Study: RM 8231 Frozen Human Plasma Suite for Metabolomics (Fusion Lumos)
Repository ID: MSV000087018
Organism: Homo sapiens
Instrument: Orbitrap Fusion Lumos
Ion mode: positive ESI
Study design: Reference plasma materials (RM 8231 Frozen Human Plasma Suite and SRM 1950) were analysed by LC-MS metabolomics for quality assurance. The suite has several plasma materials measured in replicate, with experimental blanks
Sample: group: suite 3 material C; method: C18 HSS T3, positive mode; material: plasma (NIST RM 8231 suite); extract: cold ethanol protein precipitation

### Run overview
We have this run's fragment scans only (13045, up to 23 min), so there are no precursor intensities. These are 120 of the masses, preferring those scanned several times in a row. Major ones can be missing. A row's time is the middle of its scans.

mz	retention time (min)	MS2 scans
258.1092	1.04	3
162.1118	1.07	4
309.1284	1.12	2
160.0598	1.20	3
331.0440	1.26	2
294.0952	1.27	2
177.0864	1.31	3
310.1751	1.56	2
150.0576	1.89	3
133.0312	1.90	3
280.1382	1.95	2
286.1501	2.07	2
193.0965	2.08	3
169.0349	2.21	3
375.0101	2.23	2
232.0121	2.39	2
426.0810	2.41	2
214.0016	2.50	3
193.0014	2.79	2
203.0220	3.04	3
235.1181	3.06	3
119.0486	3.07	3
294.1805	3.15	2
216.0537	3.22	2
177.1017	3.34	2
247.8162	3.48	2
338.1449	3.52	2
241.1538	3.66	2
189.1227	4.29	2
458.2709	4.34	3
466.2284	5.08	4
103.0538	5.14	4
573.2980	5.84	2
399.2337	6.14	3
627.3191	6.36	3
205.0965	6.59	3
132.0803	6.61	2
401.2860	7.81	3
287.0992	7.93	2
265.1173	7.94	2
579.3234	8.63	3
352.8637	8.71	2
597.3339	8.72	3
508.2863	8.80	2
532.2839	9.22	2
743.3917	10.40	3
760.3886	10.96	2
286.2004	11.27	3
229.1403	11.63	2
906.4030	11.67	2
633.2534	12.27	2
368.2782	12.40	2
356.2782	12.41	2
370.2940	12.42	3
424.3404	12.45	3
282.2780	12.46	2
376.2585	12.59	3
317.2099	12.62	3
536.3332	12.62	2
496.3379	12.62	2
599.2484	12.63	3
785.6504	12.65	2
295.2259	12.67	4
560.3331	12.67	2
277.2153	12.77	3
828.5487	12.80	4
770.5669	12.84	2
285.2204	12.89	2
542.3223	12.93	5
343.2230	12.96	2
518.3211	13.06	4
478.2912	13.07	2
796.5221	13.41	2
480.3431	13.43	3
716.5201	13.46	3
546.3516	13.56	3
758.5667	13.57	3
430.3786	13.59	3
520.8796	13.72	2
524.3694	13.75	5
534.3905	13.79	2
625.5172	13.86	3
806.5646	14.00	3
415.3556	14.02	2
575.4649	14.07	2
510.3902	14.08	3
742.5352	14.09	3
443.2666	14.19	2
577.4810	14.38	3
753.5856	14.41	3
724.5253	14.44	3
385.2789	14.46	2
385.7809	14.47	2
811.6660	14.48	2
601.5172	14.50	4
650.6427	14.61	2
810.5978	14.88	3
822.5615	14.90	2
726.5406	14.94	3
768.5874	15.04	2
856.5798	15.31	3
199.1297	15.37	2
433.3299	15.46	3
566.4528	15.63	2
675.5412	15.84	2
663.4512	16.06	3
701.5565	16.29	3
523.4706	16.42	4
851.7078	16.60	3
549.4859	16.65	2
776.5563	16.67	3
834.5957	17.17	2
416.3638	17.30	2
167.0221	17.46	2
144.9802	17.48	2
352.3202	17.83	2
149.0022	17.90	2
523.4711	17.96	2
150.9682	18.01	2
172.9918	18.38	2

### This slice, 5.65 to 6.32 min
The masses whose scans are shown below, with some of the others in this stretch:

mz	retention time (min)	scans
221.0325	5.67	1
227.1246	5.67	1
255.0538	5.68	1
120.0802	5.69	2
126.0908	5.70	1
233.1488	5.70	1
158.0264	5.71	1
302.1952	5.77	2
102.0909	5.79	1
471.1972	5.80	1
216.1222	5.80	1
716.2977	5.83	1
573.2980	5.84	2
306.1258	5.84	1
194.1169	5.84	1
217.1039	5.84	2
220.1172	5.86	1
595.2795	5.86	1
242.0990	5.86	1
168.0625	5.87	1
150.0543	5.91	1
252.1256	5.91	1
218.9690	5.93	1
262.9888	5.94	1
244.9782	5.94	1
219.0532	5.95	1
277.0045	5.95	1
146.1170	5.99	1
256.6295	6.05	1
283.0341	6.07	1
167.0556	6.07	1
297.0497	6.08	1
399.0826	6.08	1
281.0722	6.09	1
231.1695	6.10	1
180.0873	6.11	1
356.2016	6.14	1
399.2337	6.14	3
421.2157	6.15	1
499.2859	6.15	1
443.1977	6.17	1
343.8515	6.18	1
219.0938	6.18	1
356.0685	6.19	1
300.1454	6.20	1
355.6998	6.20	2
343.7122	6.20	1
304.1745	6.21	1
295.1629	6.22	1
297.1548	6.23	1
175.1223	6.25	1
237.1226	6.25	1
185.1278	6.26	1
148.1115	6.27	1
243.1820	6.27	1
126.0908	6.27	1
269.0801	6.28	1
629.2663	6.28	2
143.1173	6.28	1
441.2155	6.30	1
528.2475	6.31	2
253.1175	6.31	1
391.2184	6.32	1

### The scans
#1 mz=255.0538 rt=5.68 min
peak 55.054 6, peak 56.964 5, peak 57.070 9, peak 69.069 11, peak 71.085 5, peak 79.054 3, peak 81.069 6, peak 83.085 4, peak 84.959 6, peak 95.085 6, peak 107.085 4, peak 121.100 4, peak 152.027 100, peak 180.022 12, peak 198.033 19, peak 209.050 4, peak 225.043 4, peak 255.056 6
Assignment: Formula only (level 4): C9H10N4O3S, [M+H]+.
Assigned peaks:
  255.056: C9H11N4O3S+ (precursor)
  225.043: C8H9N4O2S+
  180.022: C7H6N3OS+
  152.027: C6H6N3S+
  95.085: C7H11+
  81.069: C6H9+
  69.069: C5H9+
  55.054: C4H7+

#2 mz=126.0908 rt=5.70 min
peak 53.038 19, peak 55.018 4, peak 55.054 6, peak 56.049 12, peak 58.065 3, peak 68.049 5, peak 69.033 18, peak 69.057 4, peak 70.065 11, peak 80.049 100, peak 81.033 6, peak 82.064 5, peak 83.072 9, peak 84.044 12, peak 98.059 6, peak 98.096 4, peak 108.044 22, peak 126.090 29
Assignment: Ion formula C7H12NO+; adduct and structure open.
Assigned peaks:
  126.090: C7H12NO+ (precursor)
  98.059: C5H8NO+
  84.044: C4H6NO+
  82.064: C5H8N+
  81.033: C5H5O+
  80.049: C5H6N+
  70.065: C4H8N+
  69.033: C4H5O+
  68.049: C4H6N+
  56.049: C3H6N+
  55.054: C4H7+
  53.038: C4H5+

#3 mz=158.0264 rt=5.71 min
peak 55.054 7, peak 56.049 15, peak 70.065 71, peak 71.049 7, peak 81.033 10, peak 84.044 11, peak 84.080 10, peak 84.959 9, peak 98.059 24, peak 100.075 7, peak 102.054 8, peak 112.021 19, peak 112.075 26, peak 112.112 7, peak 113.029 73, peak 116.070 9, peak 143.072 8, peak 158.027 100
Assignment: Ion C6H8NO2S+, likely [M+H]+ of C6H7NO2S; structure open.
Ranked candidates for C6H7NO2S [M+H]+:
  0.41 Cc1ncsc1CC(=O)O
  0.59 something else
Assigned peaks:
  158.027: C6H8NO2S+ (precursor)
  112.021: C5H6NS+
  98.059: C5H8NO+
  84.044: C4H6NO+
  81.033: C5H5O+
  71.049: C4H7O+
  70.065: C4H8N+
  56.049: C3H6N+
  55.054: C4H7+

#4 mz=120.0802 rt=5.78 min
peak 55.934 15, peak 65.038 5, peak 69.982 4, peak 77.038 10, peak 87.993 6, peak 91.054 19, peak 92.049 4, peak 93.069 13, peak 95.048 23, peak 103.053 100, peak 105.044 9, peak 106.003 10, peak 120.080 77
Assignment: Ion formula C8H10N+; adduct and structure open.
Assigned peaks:
  120.080: C8H10N+ (precursor)
  103.053: C8H7+
  93.069: C7H9+
  91.054: C7H7+
  77.038: C6H5+
  65.038: C5H5+

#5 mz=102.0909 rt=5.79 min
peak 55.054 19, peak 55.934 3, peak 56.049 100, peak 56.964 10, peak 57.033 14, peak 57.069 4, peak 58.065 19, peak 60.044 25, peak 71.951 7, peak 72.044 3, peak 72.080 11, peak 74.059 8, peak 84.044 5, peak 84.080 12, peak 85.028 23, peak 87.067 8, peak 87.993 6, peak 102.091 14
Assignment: Ion formula C5H12NO+; adduct and structure open. May be an in-source fragment.
Assigned peaks:
  102.091: C5H12NO+ (precursor)
  84.080: C5H10N+
  74.059: C3H8NO+
  72.080: C4H10N+
  60.044: C2H6NO+
  58.065: C3H8N+
  57.069: C4H9+
  57.033: C3H5O+
  56.049: C3H6N+
  55.054: C4H7+

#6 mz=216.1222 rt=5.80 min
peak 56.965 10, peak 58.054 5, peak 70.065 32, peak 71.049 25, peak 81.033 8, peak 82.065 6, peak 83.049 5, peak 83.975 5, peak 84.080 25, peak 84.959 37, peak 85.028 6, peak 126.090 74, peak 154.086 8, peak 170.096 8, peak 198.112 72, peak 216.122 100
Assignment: Ion C10H18NO4+, likely [M+H]+ of C10H17NO4; structure open.
Assigned peaks:
  216.122: C10H18NO4+ (precursor)
  198.112: C10H16NO3+
  154.086: C8H12NO2+
  126.090: C7H12NO+
  85.028: C4H5O2+
  84.080: C5H10N+
  83.049: C5H7O+
  82.065: C5H8N+
  81.033: C5H5O+
  71.049: C4H7O+
  70.065: C4H8N+

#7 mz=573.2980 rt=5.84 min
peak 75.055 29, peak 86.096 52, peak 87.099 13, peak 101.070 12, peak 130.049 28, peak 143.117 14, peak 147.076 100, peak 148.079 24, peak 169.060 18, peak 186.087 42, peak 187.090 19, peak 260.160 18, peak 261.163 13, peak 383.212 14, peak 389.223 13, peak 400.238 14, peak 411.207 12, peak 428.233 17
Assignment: Ion C23H41N8O9+, likely [M+H]+ of C23H40N8O9; structure open. Class: Polypeptides.
Assigned peaks:
  428.233: C15H34N5O9+
  400.238: C14H34N5O8+
  260.160: C12H18N7+
  186.087: C7H12N3O3+
  169.060: C7H9N2O3+
  147.076: C5H11N2O3+
  143.117: C7H15N2O+
  130.049: C5H8NO3+
  101.070: C4H9N2O+
  86.096: C5H12N+
  75.055: C2H7N2O+

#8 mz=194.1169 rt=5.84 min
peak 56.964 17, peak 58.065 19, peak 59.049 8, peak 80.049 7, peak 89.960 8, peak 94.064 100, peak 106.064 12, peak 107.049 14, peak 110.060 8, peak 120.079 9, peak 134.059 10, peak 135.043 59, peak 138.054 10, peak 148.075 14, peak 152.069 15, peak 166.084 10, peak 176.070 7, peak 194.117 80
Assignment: Ion formula C11H16NO2+; adduct and structure open.
Assigned peaks:
  194.117: C11H16NO2+ (precursor)
  166.084: C9H12NO2+
  152.069: C8H10NO2+
  148.075: C9H10NO+
  138.054: C7H8NO2+
  135.043: C8H7O2+
  134.059: C8H8NO+
  120.079: C8H10N+
  110.060: C6H8NO+
  107.049: C7H7O+
  106.064: C7H8N+
  94.064: C6H8N+
  80.049: C5H6N+
  59.049: C3H7O+
  58.065: C3H8N+

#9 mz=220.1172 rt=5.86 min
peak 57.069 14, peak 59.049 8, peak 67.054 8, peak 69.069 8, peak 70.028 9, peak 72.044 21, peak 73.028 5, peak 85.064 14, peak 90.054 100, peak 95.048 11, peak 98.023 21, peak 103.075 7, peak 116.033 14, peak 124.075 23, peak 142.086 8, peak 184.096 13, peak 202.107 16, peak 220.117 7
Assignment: pantothenic acid, C9H17NO5, [M+H]+, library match (level 2). SMILES CC(C)(CO)C(O)C(=O)NCCC(=O)O. Compound class: Organic oxygen compounds / Organooxygen compounds.
Assigned peaks:
  220.117: C9H18NO5+ (precursor)
  202.107: C9H16NO4+
  184.096: C9H14NO3+
  142.086: C7H12NO2+
  124.075: C7H10NO+
  116.033: C4H6NO3+
  103.075: C5H11O2+
  98.023: C4H4NO2+
  95.048: C6H7O+
  90.054: C3H8NO2+
  85.064: C5H9O+
  73.028: C3H5O2+
  72.044: C3H6NO+
  70.028: C3H4NO+
  69.069: C5H9+
  67.054: C5H7+
  59.049: C3H7O+
  57.069: C4H9+

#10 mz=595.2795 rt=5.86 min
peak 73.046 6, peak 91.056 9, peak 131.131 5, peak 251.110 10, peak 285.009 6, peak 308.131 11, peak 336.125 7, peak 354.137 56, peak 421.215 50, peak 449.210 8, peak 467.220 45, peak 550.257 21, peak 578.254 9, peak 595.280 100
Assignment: Comes out with scan 7, and together they fit one molecule, C23H40N8O9, as [M+H]+ there and [M+Na]+ here. That would make the ion C23H40N8NaO9+.
Assigned peaks:
  595.280: C23H40N8NaO9+ (precursor)
  550.257: C22H37N7NaO8+
  467.220: C18H32N6NaO7+
  308.131: C11H19N5NaO4+
  285.009: C8H5N4O8+
  251.110: C9H16N4NaO3+

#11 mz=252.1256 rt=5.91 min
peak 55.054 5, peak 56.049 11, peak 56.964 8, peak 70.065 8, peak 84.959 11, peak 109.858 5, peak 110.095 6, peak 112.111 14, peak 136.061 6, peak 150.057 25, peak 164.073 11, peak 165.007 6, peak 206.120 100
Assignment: Ion C10H22NO4S+, likely [M+H]+ of C10H21NO4S; structure open. Class: Carboxylic acids and derivatives.
Ranked candidates for C10H21NO4S [M+H]+:
  0.19 2-(2-ethylsulfonylethylamino)-4-methylpentanoic acid, CCS(=O)(=O)CCNC(CC(C)C)C(=O)O
  0.06 2-(butylsulfonylamino)-4-methylpentanoic acid, CCCCS(=O)(=O)NC(CC(C)C)C(=O)O
  0.75 something else
Assigned peaks:
  206.120: C9H20NO2S+
  164.073: C6H14NO2S+
  150.057: C5H12NO2S+
  112.111: C7H14N+
  110.095: C7H12N+
  70.065: C4H8N+
  56.049: C3H6N+
  55.054: C4H7+

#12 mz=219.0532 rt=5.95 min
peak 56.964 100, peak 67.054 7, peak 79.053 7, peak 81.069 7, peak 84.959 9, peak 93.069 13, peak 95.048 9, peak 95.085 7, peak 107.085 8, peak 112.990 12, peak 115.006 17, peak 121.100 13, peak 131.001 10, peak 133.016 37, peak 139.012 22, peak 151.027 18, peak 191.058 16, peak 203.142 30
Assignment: Neutral losses: CO to 191.058. Small ions: 95.048 C6H7O+, 81.069 C6H9+, 79.053 C6H7+, 67.054 C5H7+.

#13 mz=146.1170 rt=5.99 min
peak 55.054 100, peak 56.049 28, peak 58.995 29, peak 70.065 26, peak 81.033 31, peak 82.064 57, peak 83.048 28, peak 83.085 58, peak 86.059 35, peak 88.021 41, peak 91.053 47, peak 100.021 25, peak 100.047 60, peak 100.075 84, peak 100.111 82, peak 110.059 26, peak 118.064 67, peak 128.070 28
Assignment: Ion formula C7H16NO2+; adduct and structure open.
Assigned peaks:
  100.111: C6H14N+
  100.075: C5H10NO+
  86.059: C4H8NO+
  83.085: C6H11+
  83.048: C5H7O+
  82.064: C5H8N+
  70.065: C4H8N+
  56.049: C3H6N+
  55.054: C4H7+

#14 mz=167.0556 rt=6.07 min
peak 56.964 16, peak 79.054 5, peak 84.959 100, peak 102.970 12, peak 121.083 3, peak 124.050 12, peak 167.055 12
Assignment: Tentative composition C6H7N4O2+. The call may need more than this one scan. Much of the strong signal is not assigned to this ion.

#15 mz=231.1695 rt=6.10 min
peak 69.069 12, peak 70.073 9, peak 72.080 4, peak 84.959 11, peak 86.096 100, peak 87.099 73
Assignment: Tentatively H-Ile-Val-OH, CCC(C)C(N)C(=O)NC(C(=O)O)C(C)C or a related isomer (C11H22N2O3, [M+H]+). Class: Carboxylic acids and derivatives.
Ranked candidates for C11H22N2O3 [M+H]+:
  0.10 H-Ile-Val-OH, CCC(C)C(N)C(=O)NC(C(=O)O)C(C)C
  0.90 something else
Assigned peaks:
  86.096: C5H12N+
  69.069: C5H9+

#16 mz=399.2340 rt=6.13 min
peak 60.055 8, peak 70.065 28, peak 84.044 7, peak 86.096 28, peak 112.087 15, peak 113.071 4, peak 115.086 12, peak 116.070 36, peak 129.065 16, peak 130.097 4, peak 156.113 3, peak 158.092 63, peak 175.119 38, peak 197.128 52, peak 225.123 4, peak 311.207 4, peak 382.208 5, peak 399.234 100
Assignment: Pyroglutamylisoleucylarginine, CCC(C)C(NC(=O)C1CCC(=O)N1)C(=O)NC(CCCN=C(N)N)C(=O)O or a close isomer (C17H30N6O5, [M+H]+). Class: Polypeptides.
Assigned peaks:
  399.234: C17H31N6O5+ (precursor)
  197.128: C10H17N2O2+
  175.119: C6H15N4O2+
  158.092: C6H12N3O2+
  156.113: C7H14N3O+
  130.097: C5H12N3O+
  129.065: C5H9N2O2+
  116.070: C5H10NO2+
  115.086: C5H11N2O+
  113.071: C5H9N2O+
  112.087: C5H10N3+
  86.096: C5H12N+
  84.044: C4H6NO+
  70.065: C4H8N+

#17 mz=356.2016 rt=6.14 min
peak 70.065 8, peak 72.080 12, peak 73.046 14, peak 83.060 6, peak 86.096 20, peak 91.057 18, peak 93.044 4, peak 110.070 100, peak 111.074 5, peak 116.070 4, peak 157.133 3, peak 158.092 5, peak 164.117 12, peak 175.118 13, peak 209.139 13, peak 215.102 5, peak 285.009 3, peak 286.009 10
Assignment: Small ions: 110.070 C5H8N3+, 86.096 C5H12N+, 83.060 C4H7N2+, 72.080 C4H10N+, 70.065 C4H8N+.

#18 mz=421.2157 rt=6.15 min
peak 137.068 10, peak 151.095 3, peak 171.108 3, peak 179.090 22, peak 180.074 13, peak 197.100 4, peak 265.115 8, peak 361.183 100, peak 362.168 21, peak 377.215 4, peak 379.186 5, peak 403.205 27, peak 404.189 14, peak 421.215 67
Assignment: Appears at about the same time as scan 16, and together they fit one molecule, C17H30N6O5, as [M+H]+ there and [M+Na]+ here. So this ion is probably C17H30N6NaO5+.

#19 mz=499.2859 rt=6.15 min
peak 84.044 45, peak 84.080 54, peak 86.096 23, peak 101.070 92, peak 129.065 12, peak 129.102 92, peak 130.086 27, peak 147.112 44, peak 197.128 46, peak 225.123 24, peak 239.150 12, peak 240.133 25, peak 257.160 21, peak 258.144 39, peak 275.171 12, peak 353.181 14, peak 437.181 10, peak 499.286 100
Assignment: Comes out with scan 15, and together they fit one molecule, C11H22N2O3, as [M+H]+ there and [2M+K]+ here. From this scan alone: Ion C22H39N6O7+, likely [M+H]+ of C22H38N6O7; structure open. Class: Polypeptides.
Ranked candidates for C22H38N6O7 [M+H]+:
  0.09 CC(C)CC(NC(=O)C1CCC(=O)N1)C(=O)NC(CCC(N)=O)C(=O)NC(CCCCN)C(=O)O (in silico)
  0.08 CCC(C)C(NC(=O)C1CCC(=O)N1)C(=O)NC(CCC(N)=O)C(=O)NC(CCCCN)C(=O)O (in silico)
  0.83 something else
Assigned peaks:
  499.286: C22H39N6O7+ (precursor)
  353.181: C18H27NO6+•
  240.133: C11H18N3O3+
  239.150: C11H19N4O2+
  225.123: C11H17N2O3+
  197.128: C10H17N2O2+
  147.112: C6H15N2O2+
  130.086: C6H12NO2+
  129.102: C6H13N2O+
  129.065: C5H9N2O2+
  101.070: C4H9N2O+
  86.096: C5H12N+
  84.080: C5H10N+
  84.044: C4H6NO+

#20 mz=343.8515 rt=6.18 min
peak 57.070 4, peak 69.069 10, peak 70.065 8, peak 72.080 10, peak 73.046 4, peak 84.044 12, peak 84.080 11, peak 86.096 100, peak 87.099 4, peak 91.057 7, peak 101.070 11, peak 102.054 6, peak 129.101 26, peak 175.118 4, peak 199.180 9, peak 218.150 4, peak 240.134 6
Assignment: Small ions: 129.101 C6H13N2O+, 102.054 C4H8NO2+, 101.070 C4H9N2O+, 86.096 C5H12N+, 84.080 C5H10N+, 84.044 C4H6NO+, 72.080 C4H10N+, 70.065 C4H8N+, 69.069 C5H9+.

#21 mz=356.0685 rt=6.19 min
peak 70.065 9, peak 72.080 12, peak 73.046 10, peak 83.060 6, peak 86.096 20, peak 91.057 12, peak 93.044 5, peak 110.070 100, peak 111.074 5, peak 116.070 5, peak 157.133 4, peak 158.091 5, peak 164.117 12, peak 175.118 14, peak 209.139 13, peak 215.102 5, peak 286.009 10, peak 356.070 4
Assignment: Small ions: 158.091 C6H12N3O2+, 110.070 C5H8N3+, 86.096 C5H12N+, 83.060 C4H7N2+, 72.080 C4H10N+, 70.065 C4H8N+. Ranked ion formulas (unconfirmed): C17H14N3O4S+ 0.29.

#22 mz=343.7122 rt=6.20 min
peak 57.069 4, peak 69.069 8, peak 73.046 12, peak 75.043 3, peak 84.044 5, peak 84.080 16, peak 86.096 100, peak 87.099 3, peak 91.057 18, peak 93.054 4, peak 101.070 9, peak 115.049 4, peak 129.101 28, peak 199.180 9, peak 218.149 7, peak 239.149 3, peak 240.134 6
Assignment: Small ions: 129.101 C6H13N2O+, 101.070 C4H9N2O+, 86.096 C5H12N+, 84.080 C5H10N+, 84.044 C4H6NO+, 69.069 C5H9+.

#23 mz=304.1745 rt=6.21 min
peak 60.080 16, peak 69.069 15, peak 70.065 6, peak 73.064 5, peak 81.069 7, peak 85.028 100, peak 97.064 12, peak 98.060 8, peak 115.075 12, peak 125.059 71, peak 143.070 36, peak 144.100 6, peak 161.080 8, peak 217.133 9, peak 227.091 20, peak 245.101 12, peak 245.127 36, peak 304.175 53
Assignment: Level 3: CAR 7:1;O2 | C14H25NO6 | [M+H]+.
Assigned peaks:
  304.175: C14H26NO6+ (precursor)
  245.101: C11H17O6+
  227.091: C11H15O5+
  161.080: C7H13O4+
  144.100: C7H14NO2+
  143.070: C7H11O3+
  125.059: C7H9O2+
  115.075: C6H11O2+
  98.060: C5H8NO+
  97.064: C6H9O+
  85.028: C4H5O2+
  81.069: C6H9+
  73.064: C4H9O+
  70.065: C4H8N+
  69.069: C5H9+
  60.080: C3H10N+

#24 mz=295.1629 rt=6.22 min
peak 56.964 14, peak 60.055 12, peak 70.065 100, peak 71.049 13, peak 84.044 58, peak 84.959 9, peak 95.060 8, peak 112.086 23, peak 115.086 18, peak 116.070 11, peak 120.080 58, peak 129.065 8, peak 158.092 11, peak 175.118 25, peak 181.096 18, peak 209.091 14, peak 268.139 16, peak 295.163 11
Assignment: Small ions: 158.092 C6H12N3O2+, 129.065 C5H9N2O2+, 120.080 C8H10N+, 116.070 C5H10NO2+, 115.086 C5H11N2O+, 112.086 C5H10N3+, 95.060 C5H7N2+, 84.044 C4H6NO+, 71.049 C4H7O+, 70.065 C4H8N+.

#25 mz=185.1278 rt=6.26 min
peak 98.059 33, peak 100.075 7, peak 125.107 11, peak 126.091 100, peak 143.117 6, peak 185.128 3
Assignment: Ion formula C9H17N2O2+; adduct and structure open. Class: Pyrrolidines.
Assigned peaks:
  185.128: C9H17N2O2+ (precursor)
  143.117: C7H15N2O+
  126.091: C7H12NO+
  125.107: C7H13N2+
  100.075: C5H10NO+
  98.059: C5H8NO+

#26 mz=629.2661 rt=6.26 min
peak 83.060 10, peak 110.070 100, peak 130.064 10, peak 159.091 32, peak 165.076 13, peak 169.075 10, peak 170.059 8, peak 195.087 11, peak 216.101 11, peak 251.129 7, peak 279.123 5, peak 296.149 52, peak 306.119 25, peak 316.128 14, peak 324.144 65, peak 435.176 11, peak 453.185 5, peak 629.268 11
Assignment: Ion C28H37N8O9+, likely [M+H]+ of C28H36N8O9; structure open. Class: Polypeptides.
Ranked candidates for C28H36N8O9 [M+H]+:
  0.18 CC(NC(=O)C(CO)NC(=O)C(CCC(=O)O)NC(=O)C(Cc1c[nH]c2ccccc12)NC(=O)C(N)Cc1cnc[nH]1)C(=O)O (in silico)
  0.82 something else
Assigned peaks:
  629.268: C28H37N8O9+ (precursor)
  453.185: C22H25N6O5+
  324.144: C17H18N5O2+
  306.119: C15H18N2O5+•
  296.149: C16H18N5O+
  279.123: C16H15N4O+
  216.101: C13H14NO2+
  195.087: C8H11N4O2+
  170.059: C11H8NO+
  169.075: C11H9N2+
  165.076: C7H9N4O+
  159.091: C10H11N2+
  130.064: C9H8N+
  110.070: C5H8N3+
  83.060: C4H7N2+

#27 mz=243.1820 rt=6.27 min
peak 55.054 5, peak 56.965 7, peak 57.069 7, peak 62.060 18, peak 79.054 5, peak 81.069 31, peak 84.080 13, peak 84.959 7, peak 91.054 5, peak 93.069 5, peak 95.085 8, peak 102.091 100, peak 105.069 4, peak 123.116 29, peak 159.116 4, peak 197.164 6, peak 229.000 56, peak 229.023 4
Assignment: Small ions: 123.116 C9H15+, 102.091 C5H12NO+, 95.085 C7H11+, 91.054 C7H7+, 84.080 C5H10N+, 81.069 C6H9+, 62.060 C2H8NO+, 57.069 C4H9+, 55.054 C4H7+.

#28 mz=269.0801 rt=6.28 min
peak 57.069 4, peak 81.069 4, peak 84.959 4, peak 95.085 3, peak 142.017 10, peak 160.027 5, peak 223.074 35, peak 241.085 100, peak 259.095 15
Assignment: Tentative composition C16H13O4+.
Assigned peaks:
  241.085: C15H13O3+
  223.074: C15H11O2+

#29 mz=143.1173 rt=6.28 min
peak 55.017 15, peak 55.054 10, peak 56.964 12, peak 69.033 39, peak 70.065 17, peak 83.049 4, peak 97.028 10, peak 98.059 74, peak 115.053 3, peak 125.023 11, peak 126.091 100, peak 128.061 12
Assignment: Ion formula C7H15N2O+; adduct and structure open.
Assigned peaks:
  126.091: C7H12NO+
  98.059: C5H8NO+
  70.065: C4H8N+
  69.033: C4H5O+
  55.054: C4H7+
  55.017: C3H3O+

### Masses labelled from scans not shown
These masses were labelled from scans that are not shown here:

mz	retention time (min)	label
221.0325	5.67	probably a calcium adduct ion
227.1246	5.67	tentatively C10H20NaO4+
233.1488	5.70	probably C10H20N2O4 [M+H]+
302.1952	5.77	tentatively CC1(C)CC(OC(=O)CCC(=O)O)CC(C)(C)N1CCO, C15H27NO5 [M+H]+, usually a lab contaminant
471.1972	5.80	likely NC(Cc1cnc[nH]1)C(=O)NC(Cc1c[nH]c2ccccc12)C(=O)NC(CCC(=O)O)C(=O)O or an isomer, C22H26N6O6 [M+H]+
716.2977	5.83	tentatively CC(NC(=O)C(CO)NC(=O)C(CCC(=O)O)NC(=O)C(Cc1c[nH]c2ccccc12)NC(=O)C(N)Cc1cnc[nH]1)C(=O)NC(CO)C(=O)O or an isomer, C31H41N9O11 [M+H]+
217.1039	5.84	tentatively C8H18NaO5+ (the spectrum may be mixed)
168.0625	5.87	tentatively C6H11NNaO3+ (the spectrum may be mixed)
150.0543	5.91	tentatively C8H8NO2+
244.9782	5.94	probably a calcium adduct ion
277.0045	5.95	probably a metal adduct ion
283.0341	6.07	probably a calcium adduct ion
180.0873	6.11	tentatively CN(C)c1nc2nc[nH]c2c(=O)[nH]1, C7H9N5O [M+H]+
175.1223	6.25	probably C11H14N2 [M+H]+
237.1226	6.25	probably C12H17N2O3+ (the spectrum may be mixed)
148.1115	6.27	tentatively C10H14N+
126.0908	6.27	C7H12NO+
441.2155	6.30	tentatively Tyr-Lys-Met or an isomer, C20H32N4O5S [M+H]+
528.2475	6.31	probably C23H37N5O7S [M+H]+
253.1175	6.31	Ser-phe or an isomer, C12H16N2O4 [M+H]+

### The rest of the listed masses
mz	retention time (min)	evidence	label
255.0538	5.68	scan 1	probably C9H10N4O3S [M+H]+
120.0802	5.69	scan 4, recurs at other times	C8H10N+ (perhaps background, or a peak's tail)
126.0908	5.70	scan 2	C7H12NO+
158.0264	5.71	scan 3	probably C6H7NO2S [M+H]+
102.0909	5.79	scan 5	C5H12NO+
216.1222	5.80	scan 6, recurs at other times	probably C10H17NO4 [M+H]+ (perhaps background, or a peak's tail)
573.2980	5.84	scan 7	probably C23H40N8O9 [M+H]+
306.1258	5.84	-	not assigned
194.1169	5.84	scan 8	C11H16NO2+
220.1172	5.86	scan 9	putatively pantothenic acid, C9H17NO5 [M+H]+
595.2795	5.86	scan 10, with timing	probably [M+Na]+ of the molecule that gives 573.2980 (C23H40N8O9)
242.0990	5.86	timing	probably [M+Na]+ of the molecule that gives 220.1172 (putatively pantothenic acid)
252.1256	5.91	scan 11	probably C10H21NO4S [M+H]+
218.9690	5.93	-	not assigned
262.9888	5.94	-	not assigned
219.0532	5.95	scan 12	not assigned
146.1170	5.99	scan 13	C7H16NO2+
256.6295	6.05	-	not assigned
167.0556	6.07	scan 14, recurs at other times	tentatively C6H7N4O2+ (the spectrum may be mixed) (perhaps background, or a peak's tail)
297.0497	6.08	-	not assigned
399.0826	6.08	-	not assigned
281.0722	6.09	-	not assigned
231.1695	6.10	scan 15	tentatively H-Ile-Val-OH or an isomer, C11H22N2O3 [M+H]+
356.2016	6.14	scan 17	not assigned
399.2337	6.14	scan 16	Pyroglutamylisoleucylarginine or an isomer, C17H30N6O5 [M+H]+
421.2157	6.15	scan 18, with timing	probably [M+Na]+ of the molecule that gives 399.2337 (Pyroglutamylisoleucylarginine or an isomer)
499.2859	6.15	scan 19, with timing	probably C22H38N6O7 [M+H]+, though it may just be [2M+K]+ of the molecule that gives 231.1695 (tentatively H-Ile-Val-OH or an isomer)
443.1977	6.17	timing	probably [M+2Na-H]+ of the molecule that gives 399.2337 (Pyroglutamylisoleucylarginine or an isomer)
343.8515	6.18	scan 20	not assigned
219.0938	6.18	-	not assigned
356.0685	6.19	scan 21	not assigned
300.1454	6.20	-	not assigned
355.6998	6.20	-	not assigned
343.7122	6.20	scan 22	not assigned
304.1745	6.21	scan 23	CAR 7:1;O2, C14H25NO6 [M+H]+
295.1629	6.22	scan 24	not assigned
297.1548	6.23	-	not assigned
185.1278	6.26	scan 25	C9H17N2O2+
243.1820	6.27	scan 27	not assigned
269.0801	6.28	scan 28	tentatively C16H13O4+
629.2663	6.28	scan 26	probably C28H36N8O9 [M+H]+
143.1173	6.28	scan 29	C7H15N2O+
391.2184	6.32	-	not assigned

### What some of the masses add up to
- At 5.84 min, 2 masses probably come from one molecule, C23H40N8O9: 573.2980 [M+H]+ and 595.2795 [M+Na]+.
- At 5.86 min, 2 masses probably come from one molecule, putatively pantothenic acid (C9H17NO5): 220.1172 [M+H]+ and 242.0990 [M+Na]+.
- At 6.14 min, 3 masses probably come from one molecule, Pyroglutamylisoleucylarginine or an isomer (C17H30N6O5): 399.2337 [M+H]+, 421.2157 [M+Na]+ and 443.1977 [M+2Na-H]+.